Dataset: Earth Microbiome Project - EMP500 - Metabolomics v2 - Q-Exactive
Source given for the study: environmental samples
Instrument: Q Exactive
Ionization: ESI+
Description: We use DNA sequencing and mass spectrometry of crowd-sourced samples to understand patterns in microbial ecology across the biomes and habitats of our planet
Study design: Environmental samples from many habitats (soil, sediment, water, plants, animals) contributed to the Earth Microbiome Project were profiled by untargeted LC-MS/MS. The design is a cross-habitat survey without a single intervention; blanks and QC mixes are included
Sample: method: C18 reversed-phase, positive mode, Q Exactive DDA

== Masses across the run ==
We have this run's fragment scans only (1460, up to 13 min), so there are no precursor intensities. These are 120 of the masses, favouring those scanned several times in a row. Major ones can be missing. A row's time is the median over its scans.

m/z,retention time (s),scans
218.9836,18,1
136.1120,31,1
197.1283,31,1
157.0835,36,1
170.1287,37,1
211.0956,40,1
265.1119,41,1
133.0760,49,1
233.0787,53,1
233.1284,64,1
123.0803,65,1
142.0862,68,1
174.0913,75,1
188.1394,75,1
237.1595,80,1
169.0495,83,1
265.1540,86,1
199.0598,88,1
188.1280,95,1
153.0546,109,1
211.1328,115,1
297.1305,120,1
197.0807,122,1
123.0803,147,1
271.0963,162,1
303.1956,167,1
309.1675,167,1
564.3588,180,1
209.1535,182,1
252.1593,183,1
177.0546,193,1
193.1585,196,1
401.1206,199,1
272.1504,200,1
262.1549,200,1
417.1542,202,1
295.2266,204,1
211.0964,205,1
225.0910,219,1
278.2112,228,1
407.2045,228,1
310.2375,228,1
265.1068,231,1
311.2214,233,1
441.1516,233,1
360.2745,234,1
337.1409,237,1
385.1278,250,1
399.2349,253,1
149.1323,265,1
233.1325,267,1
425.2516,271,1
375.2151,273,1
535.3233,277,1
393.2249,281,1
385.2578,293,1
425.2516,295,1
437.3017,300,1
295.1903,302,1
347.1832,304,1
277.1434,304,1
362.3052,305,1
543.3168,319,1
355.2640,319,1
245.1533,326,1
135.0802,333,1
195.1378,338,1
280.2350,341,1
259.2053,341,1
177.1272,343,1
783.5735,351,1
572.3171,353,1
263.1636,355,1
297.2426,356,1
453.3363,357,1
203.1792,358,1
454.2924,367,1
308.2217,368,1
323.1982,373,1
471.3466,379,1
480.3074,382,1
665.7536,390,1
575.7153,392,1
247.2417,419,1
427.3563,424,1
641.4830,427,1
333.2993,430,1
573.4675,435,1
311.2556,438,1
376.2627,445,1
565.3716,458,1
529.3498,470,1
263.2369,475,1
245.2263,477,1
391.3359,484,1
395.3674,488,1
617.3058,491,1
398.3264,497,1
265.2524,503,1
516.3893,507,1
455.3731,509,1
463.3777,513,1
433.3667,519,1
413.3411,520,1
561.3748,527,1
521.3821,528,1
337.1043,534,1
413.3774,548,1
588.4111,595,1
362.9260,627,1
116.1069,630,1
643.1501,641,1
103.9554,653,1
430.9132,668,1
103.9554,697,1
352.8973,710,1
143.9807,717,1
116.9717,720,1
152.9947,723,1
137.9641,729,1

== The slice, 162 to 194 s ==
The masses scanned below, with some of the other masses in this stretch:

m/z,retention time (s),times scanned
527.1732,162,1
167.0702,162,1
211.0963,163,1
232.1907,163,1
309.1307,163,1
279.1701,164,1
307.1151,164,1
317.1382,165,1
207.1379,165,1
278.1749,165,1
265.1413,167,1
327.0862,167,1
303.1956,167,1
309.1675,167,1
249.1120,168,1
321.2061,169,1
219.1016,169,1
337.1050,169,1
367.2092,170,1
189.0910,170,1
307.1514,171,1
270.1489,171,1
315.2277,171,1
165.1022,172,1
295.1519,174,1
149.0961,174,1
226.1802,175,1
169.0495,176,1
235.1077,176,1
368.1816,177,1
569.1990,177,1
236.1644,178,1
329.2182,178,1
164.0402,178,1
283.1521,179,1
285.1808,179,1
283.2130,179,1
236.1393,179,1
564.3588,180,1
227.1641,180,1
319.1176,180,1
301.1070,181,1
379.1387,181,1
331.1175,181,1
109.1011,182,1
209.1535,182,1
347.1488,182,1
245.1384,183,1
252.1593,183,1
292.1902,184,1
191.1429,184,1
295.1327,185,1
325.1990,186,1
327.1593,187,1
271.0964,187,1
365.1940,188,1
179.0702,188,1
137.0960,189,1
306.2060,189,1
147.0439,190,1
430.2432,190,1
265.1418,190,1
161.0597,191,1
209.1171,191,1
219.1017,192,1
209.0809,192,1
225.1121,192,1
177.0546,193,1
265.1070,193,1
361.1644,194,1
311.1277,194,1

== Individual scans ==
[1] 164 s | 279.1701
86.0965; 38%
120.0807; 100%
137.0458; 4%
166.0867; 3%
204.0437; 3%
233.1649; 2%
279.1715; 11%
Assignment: [M+H]+ of C15H22N2O3; a weak lead is H-Phe-Leu-OH, CC(C)CC(NC(=O)C(N)Cc1ccccc1)C(=O)O or something close to it. (p = 0.54). Class: Carboxylic acids and derivatives.
Assigned peaks:
  279.1715 precursor
  120.0807 C8H10N+
  86.0965 C5H12N+

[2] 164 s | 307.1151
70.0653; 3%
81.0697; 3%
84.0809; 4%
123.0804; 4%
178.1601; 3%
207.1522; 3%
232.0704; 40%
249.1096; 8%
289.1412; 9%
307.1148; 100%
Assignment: Likely formula C14H20O6 ([M+Na]+, ion C14H20NaO6+). A better scan would help confirm this. (p = 0.92).
Structure candidates for C14H20O6 [M+Na]+, most likely first:
  COc1cc(C=CCO)cc(OC)c1OC(CO)CO 0.43
  other 0.57
Assigned peaks:
  307.1148 precursor
  249.1096 C12H18NaO4+
  232.0704 C11H13NaO4+•
  123.0804 C8H11O+
  81.0697 C6H9+

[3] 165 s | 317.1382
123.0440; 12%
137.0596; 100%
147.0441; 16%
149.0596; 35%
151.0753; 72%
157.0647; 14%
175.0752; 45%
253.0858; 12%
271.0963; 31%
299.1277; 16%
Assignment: Likely formula C18H20O5 ([M+H]+, ion C18H21O5+). (p = 0.96).
Assigned peaks:
  299.1277 C18H19O4+
  271.0963 C16H15O4+
  253.0858 C16H13O3+
  175.0752 C11H11O2+
  157.0647 C11H9O+
  151.0753 C9H11O2+
  149.0596 C9H9O2+
  147.0441 C9H7O2+
  137.0596 C8H9O2+
  123.0440 C7H7O2+

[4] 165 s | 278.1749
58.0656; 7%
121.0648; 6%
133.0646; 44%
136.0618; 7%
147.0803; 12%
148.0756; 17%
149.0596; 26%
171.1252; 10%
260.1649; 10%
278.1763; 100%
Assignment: The ion is C16H24NO3+. (p = 0.99).
Assigned peaks:
  278.1763 precursor
  260.1649 C16H22NO2+
  149.0596 C9H9O2+
  148.0756 C9H10NO+
  147.0803 C10H11O+
  133.0646 C9H9O+
  121.0648 C8H9O+
  58.0656 C3H8N+

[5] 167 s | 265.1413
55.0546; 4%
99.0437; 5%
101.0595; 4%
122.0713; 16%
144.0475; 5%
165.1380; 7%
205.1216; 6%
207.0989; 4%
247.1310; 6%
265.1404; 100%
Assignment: Mass differences fit H2O to 247.1310. Low-mass fragments fit 122.0713 C6H8N3+, 101.0595 C5H9O2+, 99.0437 C5H7O2+, 55.0546 C4H7+. Formula: undetermined. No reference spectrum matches.

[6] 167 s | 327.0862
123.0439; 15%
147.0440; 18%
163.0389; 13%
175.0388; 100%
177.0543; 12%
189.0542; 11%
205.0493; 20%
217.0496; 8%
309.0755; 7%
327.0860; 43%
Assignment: The ion is C18H15O6+. (p = 1.00). Class: Flavonoids.
Assigned peaks:
  327.0860 precursor
  309.0755 C18H13O5+
  217.0496 C12H9O4+
  205.0493 C11H9O4+
  189.0542 C11H9O3+
  177.0543 C10H9O3+
  175.0388 C10H7O3+
  163.0389 C9H7O3+
  147.0440 C9H7O2+
  123.0439 C7H7O2+

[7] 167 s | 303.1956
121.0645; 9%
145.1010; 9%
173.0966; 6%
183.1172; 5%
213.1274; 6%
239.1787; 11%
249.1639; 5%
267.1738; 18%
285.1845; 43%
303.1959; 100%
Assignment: The ion is C19H27O3+. (p = 1.00).
Assigned peaks:
  303.1959 precursor
  285.1845 C19H25O2+
  267.1738 C19H23O+
  249.1639 C19H21+
  239.1787 C18H23+
  213.1274 C15H17O+
  183.1172 C14H15+
  173.0966 C12H13O+
  145.1010 C11H13+
  121.0645 C8H9O+

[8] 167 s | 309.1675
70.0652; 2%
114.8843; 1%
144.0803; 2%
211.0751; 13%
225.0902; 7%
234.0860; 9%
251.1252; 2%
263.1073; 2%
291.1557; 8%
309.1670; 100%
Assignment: Low-mass fragments fit 144.0803 C10H10N+, 70.0652 C4H8N+. Commonly read as 70.0652 (proline immonium), though other structures fit. Formula: undetermined. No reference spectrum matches.

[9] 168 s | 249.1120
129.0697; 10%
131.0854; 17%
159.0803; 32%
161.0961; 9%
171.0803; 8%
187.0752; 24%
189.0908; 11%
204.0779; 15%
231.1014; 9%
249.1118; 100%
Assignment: The ion is C14H17O4+. (p = 1.00).
Assigned peaks:
  249.1118 precursor
  231.1014 C14H15O3+
  204.0779 C12H12O3+•
  189.0908 C12H13O2+
  187.0752 C12H11O2+
  171.0803 C12H11O+
  161.0961 C11H13O+
  159.0803 C11H11O+
  131.0854 C10H11+
  129.0697 C10H9+

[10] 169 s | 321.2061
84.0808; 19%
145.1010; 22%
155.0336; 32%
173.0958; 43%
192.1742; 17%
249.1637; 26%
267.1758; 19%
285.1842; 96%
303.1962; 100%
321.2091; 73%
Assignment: Level 4: C19H28O4 | [M+H]+.
Assigned peaks:
  321.2091 precursor
  303.1962 C19H27O3+
  285.1842 C19H25O2+
  249.1637 C19H21+
  173.0958 C12H13O+
  155.0336 C7H7O4+
  145.1010 C11H13+

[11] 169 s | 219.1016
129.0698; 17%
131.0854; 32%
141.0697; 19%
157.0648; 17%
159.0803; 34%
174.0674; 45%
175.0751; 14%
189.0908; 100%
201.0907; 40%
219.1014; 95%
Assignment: The ion is C13H15O3+. (p = 1.00).
Assigned peaks:
  219.1014 precursor
  201.0907 C13H13O2+
  189.0908 C12H13O2+
  175.0751 C11H11O2+
  174.0674 C11H10O2+•
  159.0803 C11H11O+
  157.0648 C11H9O+
  141.0697 C11H9+
  131.0854 C10H11+
  129.0698 C10H9+

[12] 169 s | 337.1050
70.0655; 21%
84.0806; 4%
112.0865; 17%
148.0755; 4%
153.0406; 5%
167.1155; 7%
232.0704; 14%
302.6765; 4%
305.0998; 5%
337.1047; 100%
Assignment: Low-mass fragments fit 112.0865 C5H10N3+, 84.0806 C5H10N+, 70.0655 C4H8N+. Commonly read as 84.0806 (lysine or pipecolate immonium), 70.0655 (proline immonium), though other structures fit. Formula: undetermined. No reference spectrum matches.

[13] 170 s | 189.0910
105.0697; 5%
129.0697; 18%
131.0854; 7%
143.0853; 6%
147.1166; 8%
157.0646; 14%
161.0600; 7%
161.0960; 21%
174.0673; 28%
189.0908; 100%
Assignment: The ion is C12H13O2+. (p = 1.00).
Assigned peaks:
  189.0908 precursor
  174.0673 C11H10O2+•
  161.0960 C11H13O+
  161.0600 C10H9O2+
  157.0646 C11H9O+
  143.0853 C11H11+
  131.0854 C10H11+
  129.0697 C10H9+
  105.0697 C8H9+

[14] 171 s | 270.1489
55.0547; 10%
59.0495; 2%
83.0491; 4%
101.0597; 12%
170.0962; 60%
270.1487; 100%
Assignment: Likely formula C17H20NO2 ([M]+, ion C17H20NO2+). (p = 0.79).
Structure candidates for C17H20NO2 [M]+, most likely first:
  O=C(O)CCCC[n+]1ccc(Cc2ccccc2)cc1 (in silico) 0.09
  O=C(O)CCCC[n+]1cccc(Cc2ccccc2)c1 (in silico) 0.08
  other 0.83
Assigned peaks:
  270.1487 precursor
  170.0962 C12H12N+
  101.0597 C5H9O2+
  83.0491 C5H7O+
  55.0547 C4H7+

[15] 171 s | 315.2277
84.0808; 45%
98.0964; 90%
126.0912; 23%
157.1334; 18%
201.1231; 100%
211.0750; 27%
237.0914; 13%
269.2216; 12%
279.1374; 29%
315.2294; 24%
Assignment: The ion is C16H31N2O4+. (p = 0.95). Class: Carboxylic acids and derivatives.
Assigned peaks:
  315.2294 precursor
  269.2216 C15H29N2O2+
  201.1231 C9H17N2O3+
  157.1334 C8H17N2O+
  126.0912 C7H12NO+
  98.0964 C6H12N+
  84.0808 C5H10N+

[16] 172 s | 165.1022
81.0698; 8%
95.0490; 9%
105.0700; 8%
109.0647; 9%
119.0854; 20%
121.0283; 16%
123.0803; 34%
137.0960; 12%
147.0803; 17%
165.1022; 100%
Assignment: Likely formula C9H12N2O ([M+H]+, ion C9H13N2O+). (p = 0.74).
Assigned peaks:
  165.1022 precursor
  123.0803 C8H11O+
  109.0647 C7H9O+
  105.0700 C8H9+
  95.0490 C6H7O+
  81.0698 C6H9+

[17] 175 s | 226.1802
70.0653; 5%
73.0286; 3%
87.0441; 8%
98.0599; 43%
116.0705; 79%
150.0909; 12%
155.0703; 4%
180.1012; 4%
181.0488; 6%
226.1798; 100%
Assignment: The ion is C13H24NO2+. (p = 0.99).
Structure candidates for C13H23NO2 [M+H]+, most likely first:
  CC(C)(C)C1=CCN(CCCC(=O)O)CC1 (in silico) 0.13
  other 0.87
Assigned peaks:
  226.1798 precursor
  116.0705 C5H10NO2+
  98.0599 C5H8NO+
  87.0441 C4H7O2+
  73.0286 C3H5O2+
  70.0653 C4H8N+

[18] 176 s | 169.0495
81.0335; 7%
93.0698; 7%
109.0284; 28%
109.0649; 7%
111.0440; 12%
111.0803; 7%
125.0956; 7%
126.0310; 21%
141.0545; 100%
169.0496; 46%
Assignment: Likely formula C8H8O4 ([M+H]+, ion C8H9O4+). (p = 0.81).
Assigned peaks:
  169.0496 precursor
  141.0545 C7H9O3+
  126.0310 C6H6O3+•
  111.0440 C6H7O2+
  109.0284 C6H5O2+
  81.0335 C5H5O+

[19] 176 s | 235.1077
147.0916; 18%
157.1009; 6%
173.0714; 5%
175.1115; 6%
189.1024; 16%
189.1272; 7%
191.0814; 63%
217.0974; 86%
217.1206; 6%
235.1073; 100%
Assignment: Likely formula C12H14N2O3 ([M+H]+, ion C12H15N2O3+). (p = 0.93).
Structure candidates for C12H14N2O3 [M+H]+, most likely first:
  4-(2-hydroxyethyl)-6,7-dimethyl-1H-quinoxaline-2,3-dione, Cc1cc2[nH]c(=O)c(=O)n(CCO)c2cc1C 0.29
  other 0.71
Assigned peaks:
  235.1073 precursor
  217.0974 C12H13N2O2+
  191.0814 C10H11N2O2+
  189.1024 C11H13N2O+
  173.0714 C10H9N2O+
  147.0916 C9H11N2+

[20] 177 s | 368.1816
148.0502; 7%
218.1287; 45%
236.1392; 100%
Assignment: Likely formula C17H25N3O6 ([M+H]+, ion C17H26N3O6+). (p = 0.92). Class: Pyrimidine nucleosides.
Structure candidates for C17H25N3O6 [M+H]+, most likely first:
  CCCCCC(O)c1cnc2ccn(C3OC(CO)C(O)C3O)c(=O)n12 (in silico) 0.15
  other 0.85
Assigned peaks:
  236.1392 C12H18N3O2+
  218.1287 C12H16N3O+
  148.0502 C7H6N3O+

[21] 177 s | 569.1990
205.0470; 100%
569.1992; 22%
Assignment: Likely formula C28H34O11 ([M+Na]+, ion C28H34NaO11+). (p = 0.96).
Assigned peaks:
  569.1992 precursor
  205.0470 C9H10NaO4+

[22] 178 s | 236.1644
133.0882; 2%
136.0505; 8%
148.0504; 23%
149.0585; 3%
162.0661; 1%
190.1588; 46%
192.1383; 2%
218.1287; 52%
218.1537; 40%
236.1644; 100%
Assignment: Tentative composition C14H22NO2+. A better scan would help confirm this. (p = 0.87).
Assigned peaks:
  236.1644 precursor
  218.1537 C14H20NO+
  190.1588 C13H20N+

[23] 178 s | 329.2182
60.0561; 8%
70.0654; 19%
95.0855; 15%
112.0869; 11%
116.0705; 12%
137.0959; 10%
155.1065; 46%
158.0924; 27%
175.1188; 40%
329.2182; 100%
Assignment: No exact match. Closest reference: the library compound, CCCC=CC(=O)NC(CCCNC(=N)N)C(=O)O ([M+H]+ 271.1765), shifted by +58.0419 (+C3H6O). That gives C15H28N4O4 ([M+H]+). Treat the relationship as a lead only.
Assigned peaks:
  329.2182 precursor
  175.1188 C6H15N4O2+
  158.0924 C6H12N3O2+
  155.1065 C9H15O2+
  137.0959 C9H13O+
  116.0705 C5H10NO2+
  112.0869 C5H10N3+
  70.0654 C4H8N+

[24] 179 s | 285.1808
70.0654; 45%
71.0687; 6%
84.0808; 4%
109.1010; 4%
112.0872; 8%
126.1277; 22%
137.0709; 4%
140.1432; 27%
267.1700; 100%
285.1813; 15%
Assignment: The ion is C14H25N2O4+. (p = 0.94).
Assigned peaks:
  285.1813 precursor
  267.1700 C14H23N2O3+
  140.1432 C9H18N+
  126.1277 C8H16N+
  70.0654 C4H8N+

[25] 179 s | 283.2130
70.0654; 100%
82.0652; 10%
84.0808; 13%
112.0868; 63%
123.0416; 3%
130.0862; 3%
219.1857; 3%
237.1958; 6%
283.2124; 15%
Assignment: Low-mass fragments fit 112.0868 C5H10N3+, 84.0808 C5H10N+, 82.0652 C5H8N+, 70.0654 C4H8N+. Commonly read as 70.0654 (proline immonium), though other structures fit. Ranked ion formulas (unconfirmed): C14H27N4O2+, score 0.45. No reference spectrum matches.

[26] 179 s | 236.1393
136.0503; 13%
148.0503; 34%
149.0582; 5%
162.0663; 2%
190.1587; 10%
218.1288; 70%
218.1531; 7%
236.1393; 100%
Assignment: The ion is C12H18N3O2+. (p = 1.00).
Assigned peaks:
  236.1393 precursor
  218.1288 C12H16N3O+
  148.0503 C7H6N3O+
  136.0503 C6H6N3O+

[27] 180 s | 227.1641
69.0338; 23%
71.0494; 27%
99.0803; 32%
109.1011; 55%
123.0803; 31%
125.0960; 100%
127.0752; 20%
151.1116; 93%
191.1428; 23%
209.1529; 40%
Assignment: Likely formula C13H22O3 ([M+H]+, ion C13H23O3+). (p = 0.86).
Structure candidates for C13H22O3 [M+H]+, most likely first:
  6,6-dimethyl-2,5,10-undecanetrione, CC(=O)CCCC(C)(C)C(=O)CCC(C)=O 0.19
  other 0.81
Assigned peaks:
  209.1529 C13H21O2+
  191.1428 C13H19O+
  151.1116 C10H15O+
  127.0752 C7H11O2+
  125.0960 C8H13O+
  123.0803 C8H11O+
  109.1011 C8H13+
  99.0803 C6H11O+
  71.0494 C4H7O+
  69.0338 C4H5O+

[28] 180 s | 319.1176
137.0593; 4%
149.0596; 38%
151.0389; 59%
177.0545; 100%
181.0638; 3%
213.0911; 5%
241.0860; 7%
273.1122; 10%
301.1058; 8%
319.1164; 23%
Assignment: Likely formula C17H18O6 ([M+H]+, ion C17H19O6+). (p = 1.00).
Structure candidates for C17H18O6 [M+H]+, most likely first:
  COc1cc(C(=O)C(CO)c2ccc(O)c(OC)c2)ccc1O 0.41
  Erone, COc1cc(C(=O)C(CO)Oc2ccccc2OC)ccc1O 0.18
  COc1ccc(C(=O)C(O)Cc2ccc(O)c(OC)c2)c(O)c1 0.07
  COc1ccc(O)c(C(=O)C(CO)c2ccc(OC)c(O)c2)c1 0.04
  other 0.30
Assigned peaks:
  319.1164 precursor
  273.1122 C16H17O4+
  241.0860 C15H13O3+
  213.0911 C14H13O2+
  177.0545 C10H9O3+
  151.0389 C8H7O3+
  149.0596 C9H9O2+

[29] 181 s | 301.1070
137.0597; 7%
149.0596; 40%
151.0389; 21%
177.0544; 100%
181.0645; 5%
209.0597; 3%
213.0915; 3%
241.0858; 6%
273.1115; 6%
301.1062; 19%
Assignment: Appears at about the same time as scan 28, and the two masses fit one molecule, C17H18O6, as [M+H]+ there and [M+H-H2O]+ here. That would make the ion C17H17O5+.
Assigned peaks:
  301.1062 precursor
  241.0858 C15H13O3+
  213.0915 C14H13O2+
  177.0544 C10H9O3+
  151.0389 C8H7O3+
  149.0596 C9H9O2+
  137.0597 C8H9O2+

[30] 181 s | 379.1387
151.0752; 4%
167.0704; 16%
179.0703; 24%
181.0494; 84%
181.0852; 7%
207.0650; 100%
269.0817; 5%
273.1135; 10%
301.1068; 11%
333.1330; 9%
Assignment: Likely formula C19H22O8 ([M+H]+, ion C19H23O8+). (p = 0.95).
Structure candidates for C19H22O8 [M+H]+, most likely first:
  COc1cc(C(=O)C(CO)c2cc(OC)c(O)c(OC)c2)cc(OC)c1O 0.19
  COc1cc(C(=O)C(CO)Oc2c(OC)cccc2OC)cc(OC)c1O 0.07
  other 0.74
Assigned peaks:
  333.1330 C18H21O6+
  301.1068 C17H17O5+
  207.0650 C11H11O4+
  181.0852 C10H13O3+
  181.0494 C9H9O4+
  179.0703 C10H11O3+
  167.0704 C9H11O3+
  151.0752 C9H11O2+

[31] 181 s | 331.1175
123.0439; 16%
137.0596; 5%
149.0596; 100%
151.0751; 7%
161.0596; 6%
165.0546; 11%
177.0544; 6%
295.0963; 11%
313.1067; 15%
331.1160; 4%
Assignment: Likely formula C18H18O6 ([M+H]+, ion C18H19O6+). (p = 0.97). Class: Furanoid lignans.
Structure candidates for C18H18O6 [M+H]+, most likely first:
  3,4-bis[(3,4-dihydroxyphenyl)methyl]oxolan-2-one, O=C1OCC(Cc2ccc(O)c(O)c2)C1Cc1ccc(O)c(O)c1 0.13
  O=C1OCC(Cc2cc(O)cc(O)c2)C1Cc1cc(O)cc(O)c1 (in silico) 0.06
  other 0.81
Assigned peaks:
  331.1160 precursor
  313.1067 C18H17O5+
  295.0963 C18H15O4+
  177.0544 C10H9O3+
  165.0546 C9H9O3+
  161.0596 C10H9O2+
  151.0751 C9H11O2+
  149.0596 C9H9O2+
  137.0596 C8H9O2+
  123.0439 C7H7O2+

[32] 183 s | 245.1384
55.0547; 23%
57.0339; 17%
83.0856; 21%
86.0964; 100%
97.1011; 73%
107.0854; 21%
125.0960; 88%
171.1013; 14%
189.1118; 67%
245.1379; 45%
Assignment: Mass differences fit C6H10O5 to 83.0856. Low-mass fragments fit 171.1013 C9H15O3+, 125.0960 C8H13O+, 107.0854 C8H11+, 97.1011 C7H13+, 86.0964 C5H12N+, 83.0856 C6H11+, 57.0339 C3H5O+, 55.0547 C4H7+. Commonly read as 86.0964 (leucine or isoleucine immonium), though other structures fit. Formula: undetermined. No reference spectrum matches.

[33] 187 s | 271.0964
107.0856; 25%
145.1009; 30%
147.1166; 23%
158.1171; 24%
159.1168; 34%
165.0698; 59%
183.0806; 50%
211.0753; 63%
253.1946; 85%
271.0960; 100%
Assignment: Mass differences fit C2H4O2 to 211.0753. Low-mass fragments fit 145.1009 C11H13+, 107.0856 C8H11+. Formula: undetermined. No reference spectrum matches.

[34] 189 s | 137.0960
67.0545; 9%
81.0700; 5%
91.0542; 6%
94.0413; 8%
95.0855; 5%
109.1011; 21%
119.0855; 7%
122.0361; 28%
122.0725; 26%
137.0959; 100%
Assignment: Likely formula C9H12O ([M+H]+, ion C9H13O+). (p = 0.97).
Structure candidates for C9H12O [M+H]+, most likely first:
  Mesitol, Cc1cc(C)c(O)c(C)c1 0.40
  2,4,4-trimethylcyclohexa-2,5-dien-1-one, CC1=CC(C)(C)C=CC1=O 0.20
  2,3,6-Trimethylphenol, Cc1ccc(C)c(O)c1C 0.06
  3,4,5-trimethylphenol, Cc1cc(O)cc(C)c1C 0.05
  2,3,5-trimethylphenol, Cc1cc(C)c(C)c(O)c1 0.04
  other 0.25
Assigned peaks:
  137.0959 precursor
  122.0725 C8H10O+•
  119.0855 C9H11+
  109.1011 C8H13+
  95.0855 C7H11+
  94.0413 C6H6O+•
  91.0542 C7H7+
  81.0700 C6H9+
  67.0545 C5H7+

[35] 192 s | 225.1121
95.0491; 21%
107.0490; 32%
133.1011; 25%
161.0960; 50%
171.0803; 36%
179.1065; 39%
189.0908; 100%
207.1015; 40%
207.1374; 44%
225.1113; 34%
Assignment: Likely formula C12H16O4 ([M+H]+, ion C12H17O4+). (p = 0.82).
Assigned peaks:
  225.1113 precursor
  207.1015 C12H15O3+
  189.0908 C12H13O2+
  179.1065 C11H15O2+
  171.0803 C12H11O+
  161.0960 C11H13O+
  133.1011 C10H13+
  107.0490 C7H7O+
  95.0491 C6H7O+

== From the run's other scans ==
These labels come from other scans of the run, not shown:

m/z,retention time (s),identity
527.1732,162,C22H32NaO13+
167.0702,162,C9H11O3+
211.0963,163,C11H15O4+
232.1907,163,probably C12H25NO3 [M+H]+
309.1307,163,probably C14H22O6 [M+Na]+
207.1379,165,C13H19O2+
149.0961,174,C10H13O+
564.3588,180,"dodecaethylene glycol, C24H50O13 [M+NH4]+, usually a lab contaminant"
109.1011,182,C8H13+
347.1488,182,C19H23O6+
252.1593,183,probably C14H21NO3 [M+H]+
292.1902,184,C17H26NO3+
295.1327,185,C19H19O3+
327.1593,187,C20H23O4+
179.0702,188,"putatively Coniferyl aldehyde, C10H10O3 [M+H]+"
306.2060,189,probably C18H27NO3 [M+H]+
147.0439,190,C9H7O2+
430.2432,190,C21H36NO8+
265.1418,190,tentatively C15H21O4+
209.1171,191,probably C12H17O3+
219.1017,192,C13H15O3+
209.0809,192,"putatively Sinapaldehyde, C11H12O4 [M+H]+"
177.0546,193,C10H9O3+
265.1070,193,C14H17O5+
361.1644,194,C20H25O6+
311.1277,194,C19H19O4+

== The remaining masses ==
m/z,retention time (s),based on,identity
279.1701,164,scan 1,"tentatively H-Phe-Leu-OH or an isomer, C15H22N2O3 [M+H]+"
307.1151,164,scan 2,probably C14H20O6 [M+Na]+
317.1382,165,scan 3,probably C18H20O5 [M+H]+
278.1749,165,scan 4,C16H24NO3+
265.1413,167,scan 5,unknown
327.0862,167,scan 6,C18H15O6+
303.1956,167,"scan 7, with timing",probably [M+H-H2O]+ of the molecule that gives 321.2061 (C19H28O4)
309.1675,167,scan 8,unknown
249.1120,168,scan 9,C14H17O4+
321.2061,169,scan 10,probably C19H28O4 [M+H]+
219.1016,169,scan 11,C13H15O3+
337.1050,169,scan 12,unknown
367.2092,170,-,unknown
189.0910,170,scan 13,C12H13O2+
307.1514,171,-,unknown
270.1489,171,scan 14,probably C17H20NO2 [M]+
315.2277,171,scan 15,C16H31N2O4+
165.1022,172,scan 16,probably C9H12N2O [M+H]+
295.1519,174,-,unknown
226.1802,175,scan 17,C13H24NO2+
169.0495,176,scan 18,probably C8H8O4 [M+H]+
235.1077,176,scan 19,probably C12H14N2O3 [M+H]+
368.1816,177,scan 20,probably C17H25N3O6 [M+H]+
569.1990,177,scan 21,probably C28H34O11 [M+Na]+
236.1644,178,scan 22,tentatively C14H22NO2+
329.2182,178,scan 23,probably C15H28N4O4 [M+H]+
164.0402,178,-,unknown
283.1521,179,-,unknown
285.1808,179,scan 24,C14H25N2O4+
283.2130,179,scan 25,unknown
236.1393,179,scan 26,C12H18N3O2+
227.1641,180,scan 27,probably C13H22O3 [M+H]+
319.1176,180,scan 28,probably C17H18O6 [M+H]+
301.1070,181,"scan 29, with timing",probably [M+H-H2O]+ of the molecule that gives 319.1176 (C17H18O6)
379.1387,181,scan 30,probably C19H22O8 [M+H]+
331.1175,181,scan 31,probably C18H18O6 [M+H]+
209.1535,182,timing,probably [M+H-H2O]+ of the molecule that gives 227.1641 (C13H22O3)
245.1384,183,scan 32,unknown
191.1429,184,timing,probably [M+H-2H2O]+ of the molecule that gives 227.1641 (C13H22O3)
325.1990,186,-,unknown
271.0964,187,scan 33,unknown
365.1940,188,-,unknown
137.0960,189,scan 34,probably C9H12O [M+H]+
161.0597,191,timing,probably [M+H-H2O]+ of the molecule that gives 179.0702 (putatively Coniferyl aldehyde)
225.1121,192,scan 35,probably C12H16O4 [M+H]+

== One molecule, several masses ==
- At 169 s, 2 masses probably come from one molecule, C19H28O4: 321.2061 [M+H]+ and 303.1956 [M+H-H2O]+.
- At 180 s, 3 masses probably come from one molecule, C13H22O3: 227.1641 [M+H]+, 209.1535 [M+H-H2O]+ and 191.1429 [M+H-2H2O]+.
- At 180 s, 2 masses probably come from one molecule, C17H18O6: 319.1176 [M+H]+ and 301.1070 [M+H-H2O]+.
- At 188 s, 2 masses probably come from one molecule, putatively Coniferyl aldehyde (C10H10O3): 179.0702 [M+H]+ and 161.0597 [M+H-H2O]+.